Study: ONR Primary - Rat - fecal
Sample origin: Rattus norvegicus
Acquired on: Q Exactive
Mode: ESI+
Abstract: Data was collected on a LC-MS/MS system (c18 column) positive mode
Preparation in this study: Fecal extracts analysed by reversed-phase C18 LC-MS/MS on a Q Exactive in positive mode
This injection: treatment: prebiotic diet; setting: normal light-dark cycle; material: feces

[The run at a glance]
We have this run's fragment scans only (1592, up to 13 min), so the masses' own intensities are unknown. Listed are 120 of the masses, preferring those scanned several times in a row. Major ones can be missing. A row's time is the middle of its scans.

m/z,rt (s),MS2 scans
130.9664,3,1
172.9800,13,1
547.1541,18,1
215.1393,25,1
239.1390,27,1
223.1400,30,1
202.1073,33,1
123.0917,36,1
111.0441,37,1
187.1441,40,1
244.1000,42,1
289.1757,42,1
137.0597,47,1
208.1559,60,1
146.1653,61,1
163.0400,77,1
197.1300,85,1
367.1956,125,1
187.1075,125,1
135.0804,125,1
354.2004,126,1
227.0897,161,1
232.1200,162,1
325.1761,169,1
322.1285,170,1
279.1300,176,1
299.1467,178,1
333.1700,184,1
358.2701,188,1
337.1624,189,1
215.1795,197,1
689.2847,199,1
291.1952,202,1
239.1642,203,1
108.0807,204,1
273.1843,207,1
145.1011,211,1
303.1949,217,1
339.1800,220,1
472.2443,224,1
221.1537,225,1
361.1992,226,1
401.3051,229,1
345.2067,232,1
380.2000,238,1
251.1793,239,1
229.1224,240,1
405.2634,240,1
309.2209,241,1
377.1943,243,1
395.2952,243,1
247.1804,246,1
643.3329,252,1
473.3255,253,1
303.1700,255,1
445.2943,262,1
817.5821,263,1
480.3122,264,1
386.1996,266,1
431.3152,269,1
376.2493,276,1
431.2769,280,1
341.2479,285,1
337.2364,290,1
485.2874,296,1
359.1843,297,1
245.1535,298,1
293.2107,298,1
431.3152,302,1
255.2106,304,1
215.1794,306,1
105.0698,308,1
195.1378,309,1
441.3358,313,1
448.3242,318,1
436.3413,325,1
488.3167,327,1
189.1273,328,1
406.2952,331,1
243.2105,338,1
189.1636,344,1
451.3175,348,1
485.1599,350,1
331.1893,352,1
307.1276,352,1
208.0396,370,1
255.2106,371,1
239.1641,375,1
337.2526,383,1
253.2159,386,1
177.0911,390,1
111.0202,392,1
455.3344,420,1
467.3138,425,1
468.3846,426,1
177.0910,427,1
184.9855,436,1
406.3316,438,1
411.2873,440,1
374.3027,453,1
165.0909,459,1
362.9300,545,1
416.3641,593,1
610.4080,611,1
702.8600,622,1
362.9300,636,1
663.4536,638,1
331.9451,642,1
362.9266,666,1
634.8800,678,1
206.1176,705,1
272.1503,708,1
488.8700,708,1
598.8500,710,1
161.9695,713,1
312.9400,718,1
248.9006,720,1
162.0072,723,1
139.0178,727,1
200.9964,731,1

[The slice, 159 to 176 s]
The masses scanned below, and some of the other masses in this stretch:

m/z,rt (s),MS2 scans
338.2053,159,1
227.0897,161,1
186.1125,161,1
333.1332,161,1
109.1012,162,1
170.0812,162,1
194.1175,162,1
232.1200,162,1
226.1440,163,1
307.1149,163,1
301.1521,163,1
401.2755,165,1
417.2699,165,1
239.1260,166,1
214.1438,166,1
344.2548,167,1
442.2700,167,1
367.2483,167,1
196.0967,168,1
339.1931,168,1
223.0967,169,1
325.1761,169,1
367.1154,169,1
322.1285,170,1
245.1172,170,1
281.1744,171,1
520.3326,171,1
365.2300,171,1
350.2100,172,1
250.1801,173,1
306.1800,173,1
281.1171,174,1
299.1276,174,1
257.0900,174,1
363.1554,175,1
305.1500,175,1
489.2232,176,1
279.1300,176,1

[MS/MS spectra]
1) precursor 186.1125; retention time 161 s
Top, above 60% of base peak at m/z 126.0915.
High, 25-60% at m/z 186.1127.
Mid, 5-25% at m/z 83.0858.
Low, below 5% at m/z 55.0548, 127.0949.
Ion formula C9H16NO3+; adduct and structure open. Estimated probability 0.99.
Fragment ions: 83.0858 = C6H11+ | 126.0915 = C7H12NO+ loss of C2H4O2 | 186.1127 = precursor

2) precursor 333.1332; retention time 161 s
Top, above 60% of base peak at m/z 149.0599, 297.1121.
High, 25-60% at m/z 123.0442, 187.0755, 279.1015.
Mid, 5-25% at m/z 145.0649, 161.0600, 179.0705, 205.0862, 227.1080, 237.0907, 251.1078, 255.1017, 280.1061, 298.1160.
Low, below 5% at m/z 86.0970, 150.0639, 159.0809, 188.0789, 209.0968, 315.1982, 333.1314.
Ion formula C18H21O6+; adduct and structure open. Estimated probability 1.00.
Fragment ions: 123.0442 = C7H7O2+ | 145.0649 = C10H9O+ | 149.0599 = C9H9O2+ | 159.0809 = C11H11O+ | 161.0600 = C10H9O2+ | 179.0705 = C10H11O3+ | 187.0755 = C12H11O2+ | 205.0862 = C12H13O3+ | 227.1080 = C15H15O2+ | 237.0907 = C16H13O2+ | 251.1078 = C17H15O2+ | 255.1017 = C16H15O3+ loss of C2H6O3 | 279.1015 = C18H15O3+ loss of 3 H2O | 297.1121 = C18H17O4+ loss of 2 H2O | 333.1314 = precursor

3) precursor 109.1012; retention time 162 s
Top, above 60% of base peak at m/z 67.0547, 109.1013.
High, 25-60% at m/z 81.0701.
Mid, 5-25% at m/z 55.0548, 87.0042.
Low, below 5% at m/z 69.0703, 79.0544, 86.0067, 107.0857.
Ion formula C8H13+; adduct and structure open. Possibly formed in the source. Estimated probability 1.00.
Fragment ions: 55.0548 = C4H7+ loss of C4H6 | 67.0547 = C5H7+ loss of C3H6 | 79.0544 = C6H7+ loss of C2H6 | 81.0701 = C6H9+ loss of C2H4 | 109.1013 = precursor

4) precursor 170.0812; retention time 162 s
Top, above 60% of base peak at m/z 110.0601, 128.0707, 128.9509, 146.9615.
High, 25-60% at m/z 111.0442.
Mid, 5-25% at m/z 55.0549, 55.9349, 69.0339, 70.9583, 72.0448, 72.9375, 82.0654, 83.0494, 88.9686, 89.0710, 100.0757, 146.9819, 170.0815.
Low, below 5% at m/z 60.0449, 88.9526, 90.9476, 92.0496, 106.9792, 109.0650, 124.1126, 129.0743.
Ion formula C8H12NO3+; adduct and structure open. Estimated probability 0.96.
Fragment ions: 55.0549 = C4H7+ | 69.0339 = C4H5O+ | 72.0448 = C3H6NO+ loss of C5H6O2 | 82.0654 = C5H8N+ loss of C3H4O3 | 83.0494 = C5H7O+ loss of C3H5NO2 | 100.0757 = C5H10NO+ loss of C3H2O2 | 110.0601 = C6H8NO+ loss of C2H4O2 | 111.0442 = C6H7O2+ loss of C2H5NO | 128.0707 = C6H10NO2+ loss of C2H2O | 170.0815 = precursor

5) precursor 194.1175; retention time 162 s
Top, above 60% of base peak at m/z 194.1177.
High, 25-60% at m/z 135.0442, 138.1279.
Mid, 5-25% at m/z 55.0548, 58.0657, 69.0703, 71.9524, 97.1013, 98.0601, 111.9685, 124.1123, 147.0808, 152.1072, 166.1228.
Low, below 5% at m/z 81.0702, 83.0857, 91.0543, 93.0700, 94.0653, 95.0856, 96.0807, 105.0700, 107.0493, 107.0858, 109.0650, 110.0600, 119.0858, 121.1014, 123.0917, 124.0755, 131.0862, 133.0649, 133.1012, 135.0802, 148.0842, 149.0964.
Ion formula C11H16NO2+; adduct and structure open. Estimated probability 0.95.
Fragment ions: 55.0548 = C4H7+ | 58.0657 = C3H8N+ | 69.0703 = C5H9+ | 81.0702 = C6H9+ | 91.0543 = C7H7+ | 93.0700 = C7H9+ | 94.0653 = C6H8N+ | 95.0856 = C7H11+ loss of C4H5NO2 | 96.0807 = C6H10N+ loss of C5H6O2 | 97.1013 = C7H13+ loss of C4H3NO2 | 98.0601 = C5H8NO+ loss of C6H8O | 105.0700 = C8H9+ loss of C3H7NO2 | 107.0493 = C7H7O+ loss of C4H9NO | 107.0858 = C8H11+ loss of C3H5NO2 | 109.0650 = C7H9O+ loss of C4H7NO | 110.0600 = C6H8NO+ loss of C5H8O | 119.0858 = C9H11+ loss of C2H5NO2 | 121.1014 = C9H13+ loss of C2H3NO2 | 124.0755 = C7H10NO+ loss of C4H6O | 124.1123 = C8H14N+ loss of C3H2O2 | 133.0649 = C9H9O+ loss of C2H7NO | 133.1012 = C10H13+ loss of CH3NO2 | 135.0442 = C8H7O2+ loss of C3H9N | 135.0802 = C9H11O+ loss of C2H5NO | 138.1279 = C9H16N+ loss of C2O2 | 147.0808 = C10H11O+ loss of CH5NO | 149.0964 = C10H13O+ loss of CH3NO | 152.1072 = C9H14NO+ loss of C2H2O | 166.1228 = C10H16NO+ loss of CO | 194.1177 = precursor

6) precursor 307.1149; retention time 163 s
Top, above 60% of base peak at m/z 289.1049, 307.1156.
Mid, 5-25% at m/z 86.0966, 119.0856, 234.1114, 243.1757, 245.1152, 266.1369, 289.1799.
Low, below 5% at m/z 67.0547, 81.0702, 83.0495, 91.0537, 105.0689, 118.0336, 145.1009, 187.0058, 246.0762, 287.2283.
Ion formula C14H20NaO6+; adduct and structure open. Estimated probability 0.91.
Fragment ions: 67.0547 = C5H7+ | 81.0702 = C6H9+ | 83.0495 = C5H7O+ | 91.0537 = C7H7+ | 119.0856 = C9H11+ | 145.1009 = C11H13+ | 245.1152 = C13H18NaO3+ loss of CH2O3 | 289.1049 = C14H18NaO5+ loss of H2O | 307.1156 = precursor

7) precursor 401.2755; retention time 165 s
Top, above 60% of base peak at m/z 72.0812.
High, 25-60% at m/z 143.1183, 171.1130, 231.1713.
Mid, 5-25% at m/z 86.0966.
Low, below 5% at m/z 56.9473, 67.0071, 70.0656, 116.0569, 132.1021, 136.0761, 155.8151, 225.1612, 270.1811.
C19H37N4O5+; most likely C19H36N4O5 as [M+H]+. No structure assigned. Estimated probability 0.99.
Fragment ions: 72.0812 = C4H10N+ | 86.0966 = C5H12N+ | 143.1183 = C7H15N2O+ | 171.1130 = C8H15N2O2+ | 231.1713 = C11H23N2O3+
Chance of each structure for C19H36N4O5 [M+H]+: CC(C)CC(NC(=O)C(NC(=O)C(C)NC(=O)C(N)C(C)C)C(C)C)C(=O)O (in silico), p=14% | CCC(C)C(NC(=O)C(NC(=O)C(C)NC(=O)C(N)C(C)C)C(C)C)C(=O)O, p=11% | other, p=75%

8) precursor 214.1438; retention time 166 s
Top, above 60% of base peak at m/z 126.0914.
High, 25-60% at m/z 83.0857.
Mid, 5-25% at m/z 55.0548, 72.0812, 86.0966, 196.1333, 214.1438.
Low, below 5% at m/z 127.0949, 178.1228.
Ion formula C11H20NO3+; adduct and structure open. Estimated probability 1.00.
Fragment ions: 55.0548 = C4H7+ | 72.0812 = C4H10N+ | 83.0857 = C6H11+ | 86.0966 = C5H12N+ | 126.0914 = C7H12NO+ loss of C4H8O2 | 196.1333 = C11H18NO2+ loss of H2O | 214.1438 = precursor

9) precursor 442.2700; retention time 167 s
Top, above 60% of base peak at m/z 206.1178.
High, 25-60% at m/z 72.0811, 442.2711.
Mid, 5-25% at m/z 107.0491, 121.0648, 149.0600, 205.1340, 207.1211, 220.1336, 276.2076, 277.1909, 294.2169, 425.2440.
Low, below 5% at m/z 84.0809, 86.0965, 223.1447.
C25H36N3O4+; most likely C25H35N3O4 as [M+H]+. No structure assigned. Estimated probability 0.97. Class: Phenols.
Fragment ions: 72.0811 = C4H10N+ | 107.0491 = C7H7O+ | 121.0648 = C8H9O+ | 149.0600 = C9H9O2+ | 205.1340 = C12H17N2O+ | 206.1178 = C12H16NO2+ | 220.1336 = C13H18NO2+ | 276.2076 = C16H26N3O+ | 277.1909 = C16H25N2O2+ | 294.2169 = C16H28N3O2+ | 425.2440 = C25H33N2O4+ loss of NH3 | 442.2711 = precursor
Chance of each structure for C25H35N3O4 [M+H]+: NCCCCN(CCCNC(=O)CCc1ccc(O)cc1)C(=O)CCc1ccc(O)cc1 (in silico), p=17% | O=C(CCc1ccc(O)cc1)NCCCCNCCCNC(=O)CCc1ccc(O)cc1 (in silico), p=3% | other, p=80%

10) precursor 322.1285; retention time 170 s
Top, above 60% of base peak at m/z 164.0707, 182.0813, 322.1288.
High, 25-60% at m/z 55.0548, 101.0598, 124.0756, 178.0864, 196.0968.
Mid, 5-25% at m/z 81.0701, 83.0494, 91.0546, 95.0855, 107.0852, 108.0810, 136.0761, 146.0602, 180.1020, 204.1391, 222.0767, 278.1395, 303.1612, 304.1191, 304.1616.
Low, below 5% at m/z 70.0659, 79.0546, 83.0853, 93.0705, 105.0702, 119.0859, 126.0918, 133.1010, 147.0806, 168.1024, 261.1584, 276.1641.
Ion formula C16H20NO6+; adduct and structure open. Estimated probability 0.95.
Fragment ions: 55.0548 = C4H7+ | 70.0659 = C4H8N+ | 81.0701 = C6H9+ | 83.0494 = C5H7O+ | 83.0853 = C6H11+ | 91.0546 = C7H7+ | 93.0705 = C7H9+ | 95.0855 = C7H11+ | 101.0598 = C5H9O2+ | 105.0702 = C8H9+ | 107.0852 = C8H11+ | 108.0810 = C7H10N+ | 119.0859 = C9H11+ | 124.0756 = C7H10NO+ | 133.1010 = C10H13+ | 136.0761 = C8H10NO+ | 146.0602 = C9H8NO+ | 147.0806 = C10H11O+ | 164.0707 = C9H10NO2+ | 168.1024 = C9H14NO2+ | 178.0864 = C10H12NO2+ | 180.1020 = C10H14NO2+ | 182.0813 = C9H12NO3+ | 196.0968 = C10H14NO3+ | 204.1391 = C13H18NO+ | 222.0767 = C11H12NO4+ | 278.1395 = C15H20NO4+ loss of CO2 | 304.1191 = C16H18NO5+ loss of H2O | 322.1288 = precursor

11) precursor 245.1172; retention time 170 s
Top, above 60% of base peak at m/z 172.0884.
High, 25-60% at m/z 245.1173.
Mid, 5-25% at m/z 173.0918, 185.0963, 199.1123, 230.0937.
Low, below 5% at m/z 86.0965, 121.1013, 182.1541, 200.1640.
Ion formula C15H17O3+; adduct and structure open. Estimated probability 0.99.
Fragment ions: 172.0884 = C12H12O+• | 185.0963 = C13H13O+ loss of C2H4O2 | 199.1123 = C14H15O+ loss of CH2O2 | 230.0937 = C14H14O3+• | 245.1173 = precursor

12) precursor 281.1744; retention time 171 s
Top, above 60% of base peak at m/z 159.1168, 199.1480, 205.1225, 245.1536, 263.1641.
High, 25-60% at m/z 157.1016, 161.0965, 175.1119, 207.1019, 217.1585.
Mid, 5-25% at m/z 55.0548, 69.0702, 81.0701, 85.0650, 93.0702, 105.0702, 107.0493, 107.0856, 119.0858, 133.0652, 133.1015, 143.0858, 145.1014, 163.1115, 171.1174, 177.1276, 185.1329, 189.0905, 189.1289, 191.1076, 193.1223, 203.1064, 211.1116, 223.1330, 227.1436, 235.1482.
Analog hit: 14-Hydroxy-Parthenolide | C=C1C(=O)OC2C1CCC(CO)=CCCC1(C)OC21 | [M+H]+ | delta +16.0313 | +CH4. Formula C16H24O4, [M+H]+. The scaffold is a hypothesis.
Fragment ions: 81.0701 = C6H9+ | 93.0702 = C7H9+ | 105.0702 = C8H9+ | 107.0856 = C8H11+ | 119.0858 = C9H11+ | 133.1015 = C10H13+ | 143.0858 = C11H11+ | 145.1014 = C11H13+ | 159.1168 = C12H15+ | 161.0965 = C11H13O+ | 163.1115 = C11H15O+ | 171.1174 = C13H15+ | 175.1119 = C12H15O+ | 177.1276 = C12H17O+ | 185.1329 = C14H17+ | 193.1223 = C12H17O2+ loss of C4H8O2 | 199.1480 = C15H19+ | 203.1064 = C13H15O2+ | 205.1225 = C13H17O2+ loss of C3H8O2 | 207.1019 = C12H15O3+ loss of C4H10O | 211.1116 = C15H15O+ | 217.1585 = C15H21O+ loss of CH2O2 + H2O | 223.1330 = C13H19O3+ loss of C3H6O | 227.1436 = C16H19O+ loss of 3 H2O | 245.1536 = C16H21O2+ loss of 2 H2O | 263.1641 = C16H23O3+ loss of H2O

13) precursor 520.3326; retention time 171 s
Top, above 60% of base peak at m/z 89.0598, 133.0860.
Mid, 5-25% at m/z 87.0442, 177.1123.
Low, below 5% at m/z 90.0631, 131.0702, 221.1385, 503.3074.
[M+NH4]+ of undecaethylene glycol (C22H46O12); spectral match. OCCOCCOCCOCCOCCOCCOCCOCCOCCOCCOCCO. Belongs to Organic oxygen compounds / Organooxygen compounds.
Fragment ions: 87.0442 = C4H7O2+ | 89.0598 = C4H9O2+ (*CCOCCO) | 131.0702 = C6H11O3+ | 133.0860 = C6H13O3+ (*CCOCCOCCO) | 177.1123 = C8H17O4+ (*CCOCCOCCOCCO) | 221.1385 = C10H21O5+ (*CCOCCOCCOCCOCCO) | 503.3074 = C22H47O12+ loss of NH3

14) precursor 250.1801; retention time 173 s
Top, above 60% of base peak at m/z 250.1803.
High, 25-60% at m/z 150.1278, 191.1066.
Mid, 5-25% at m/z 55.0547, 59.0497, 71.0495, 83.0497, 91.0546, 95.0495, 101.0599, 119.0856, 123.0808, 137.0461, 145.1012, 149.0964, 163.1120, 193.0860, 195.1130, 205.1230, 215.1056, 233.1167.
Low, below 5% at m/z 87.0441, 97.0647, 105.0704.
Ion formula C15H24NO2+; adduct and structure open. Estimated probability 0.99.
Fragment ions: 55.0547 = C4H7+ | 59.0497 = C3H7O+ | 71.0495 = C4H7O+ | 83.0497 = C5H7O+ | 87.0441 = C4H7O2+ | 91.0546 = C7H7+ | 95.0495 = C6H7O+ | 97.0647 = C6H9O+ | 101.0599 = C5H9O2+ | 105.0704 = C8H9+ | 119.0856 = C9H11+ | 123.0808 = C8H11O+ | 145.1012 = C11H13+ | 149.0964 = C10H13O+ | 150.1278 = C10H16N+ | 163.1120 = C11H15O+ loss of C4H9NO | 191.1066 = C12H15O2+ loss of C3H9N | 205.1230 = C13H17O2+ loss of C2H7N | 250.1803 = precursor

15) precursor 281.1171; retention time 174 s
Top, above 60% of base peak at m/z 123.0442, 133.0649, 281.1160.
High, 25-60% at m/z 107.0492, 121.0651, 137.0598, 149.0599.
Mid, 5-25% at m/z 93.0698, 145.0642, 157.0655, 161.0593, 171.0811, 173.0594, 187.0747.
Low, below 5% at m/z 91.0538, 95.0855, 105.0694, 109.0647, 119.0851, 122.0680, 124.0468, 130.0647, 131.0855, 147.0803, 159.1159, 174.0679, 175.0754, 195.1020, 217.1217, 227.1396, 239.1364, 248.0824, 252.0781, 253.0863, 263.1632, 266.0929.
Ion formula C18H17O3+; adduct and structure open. Estimated probability 1.00.
Fragment ions: 93.0698 = C7H9+ | 107.0492 = C7H7O+ | 121.0651 = C8H9O+ | 123.0442 = C7H7O2+ | 133.0649 = C9H9O+ | 137.0598 = C8H9O2+ | 145.0642 = C10H9O+ | 149.0599 = C9H9O2+ | 157.0655 = C11H9O+ | 161.0593 = C10H9O2+ | 171.0811 = C12H11O+ | 173.0594 = C11H9O2+ | 187.0747 = C12H11O2+ loss of C6H6O | 281.1160 = precursor

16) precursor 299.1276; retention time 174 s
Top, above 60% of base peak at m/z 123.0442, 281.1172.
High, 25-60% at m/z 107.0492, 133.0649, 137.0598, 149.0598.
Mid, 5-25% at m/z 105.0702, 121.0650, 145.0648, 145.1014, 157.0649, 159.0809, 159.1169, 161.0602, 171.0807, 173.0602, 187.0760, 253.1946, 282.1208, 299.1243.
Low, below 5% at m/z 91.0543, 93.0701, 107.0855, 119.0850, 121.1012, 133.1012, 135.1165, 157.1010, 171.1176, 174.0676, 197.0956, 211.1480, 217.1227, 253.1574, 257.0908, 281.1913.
Ion formula C18H19O4+; adduct and structure open. Estimated probability 1.00.
Fragment ions: 105.0702 = C8H9+ | 107.0492 = C7H7O+ | 121.0650 = C8H9O+ | 123.0442 = C7H7O2+ | 133.0649 = C9H9O+ | 137.0598 = C8H9O2+ | 145.0648 = C10H9O+ | 145.1014 = C11H13+ | 149.0598 = C9H9O2+ | 157.0649 = C11H9O+ | 159.0809 = C11H11O+ | 159.1169 = C12H15+ | 161.0602 = C10H9O2+ | 171.0807 = C12H11O+ | 173.0602 = C11H9O2+ | 187.0760 = C12H11O2+ | 281.1172 = C18H17O3+ loss of H2O

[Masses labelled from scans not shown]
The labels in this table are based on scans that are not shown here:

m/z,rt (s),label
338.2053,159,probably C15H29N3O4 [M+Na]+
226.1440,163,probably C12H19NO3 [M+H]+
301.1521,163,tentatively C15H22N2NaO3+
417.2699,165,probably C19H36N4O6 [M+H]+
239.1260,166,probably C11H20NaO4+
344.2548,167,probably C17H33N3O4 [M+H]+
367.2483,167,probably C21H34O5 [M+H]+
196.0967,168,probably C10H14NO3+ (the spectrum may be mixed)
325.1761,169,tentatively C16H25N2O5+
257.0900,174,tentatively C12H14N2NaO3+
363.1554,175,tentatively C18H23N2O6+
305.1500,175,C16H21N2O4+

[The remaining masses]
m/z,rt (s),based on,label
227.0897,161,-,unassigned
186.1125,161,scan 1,C9H16NO3+
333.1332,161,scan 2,C18H21O6+
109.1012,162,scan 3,C8H13+
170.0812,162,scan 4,C8H12NO3+
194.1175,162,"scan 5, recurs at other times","C11H16NO2+ (perhaps background, or a peak's tail)"
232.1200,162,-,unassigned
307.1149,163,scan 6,C14H20NaO6+
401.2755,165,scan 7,probably C19H36N4O5 [M+H]+
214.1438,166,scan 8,C11H20NO3+
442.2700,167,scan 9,probably C25H35N3O4 [M+H]+
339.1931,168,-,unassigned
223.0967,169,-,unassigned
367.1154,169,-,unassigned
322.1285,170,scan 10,C16H20NO6+
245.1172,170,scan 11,C15H17O3+
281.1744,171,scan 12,probably C16H24O4 [M+H]+
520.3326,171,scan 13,"putatively undecaethylene glycol, C22H46O12 [M+NH4]+, usually a lab contaminant"
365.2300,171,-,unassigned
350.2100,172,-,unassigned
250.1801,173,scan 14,C15H24NO2+
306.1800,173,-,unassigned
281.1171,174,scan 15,C18H17O3+
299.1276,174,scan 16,C18H19O4+
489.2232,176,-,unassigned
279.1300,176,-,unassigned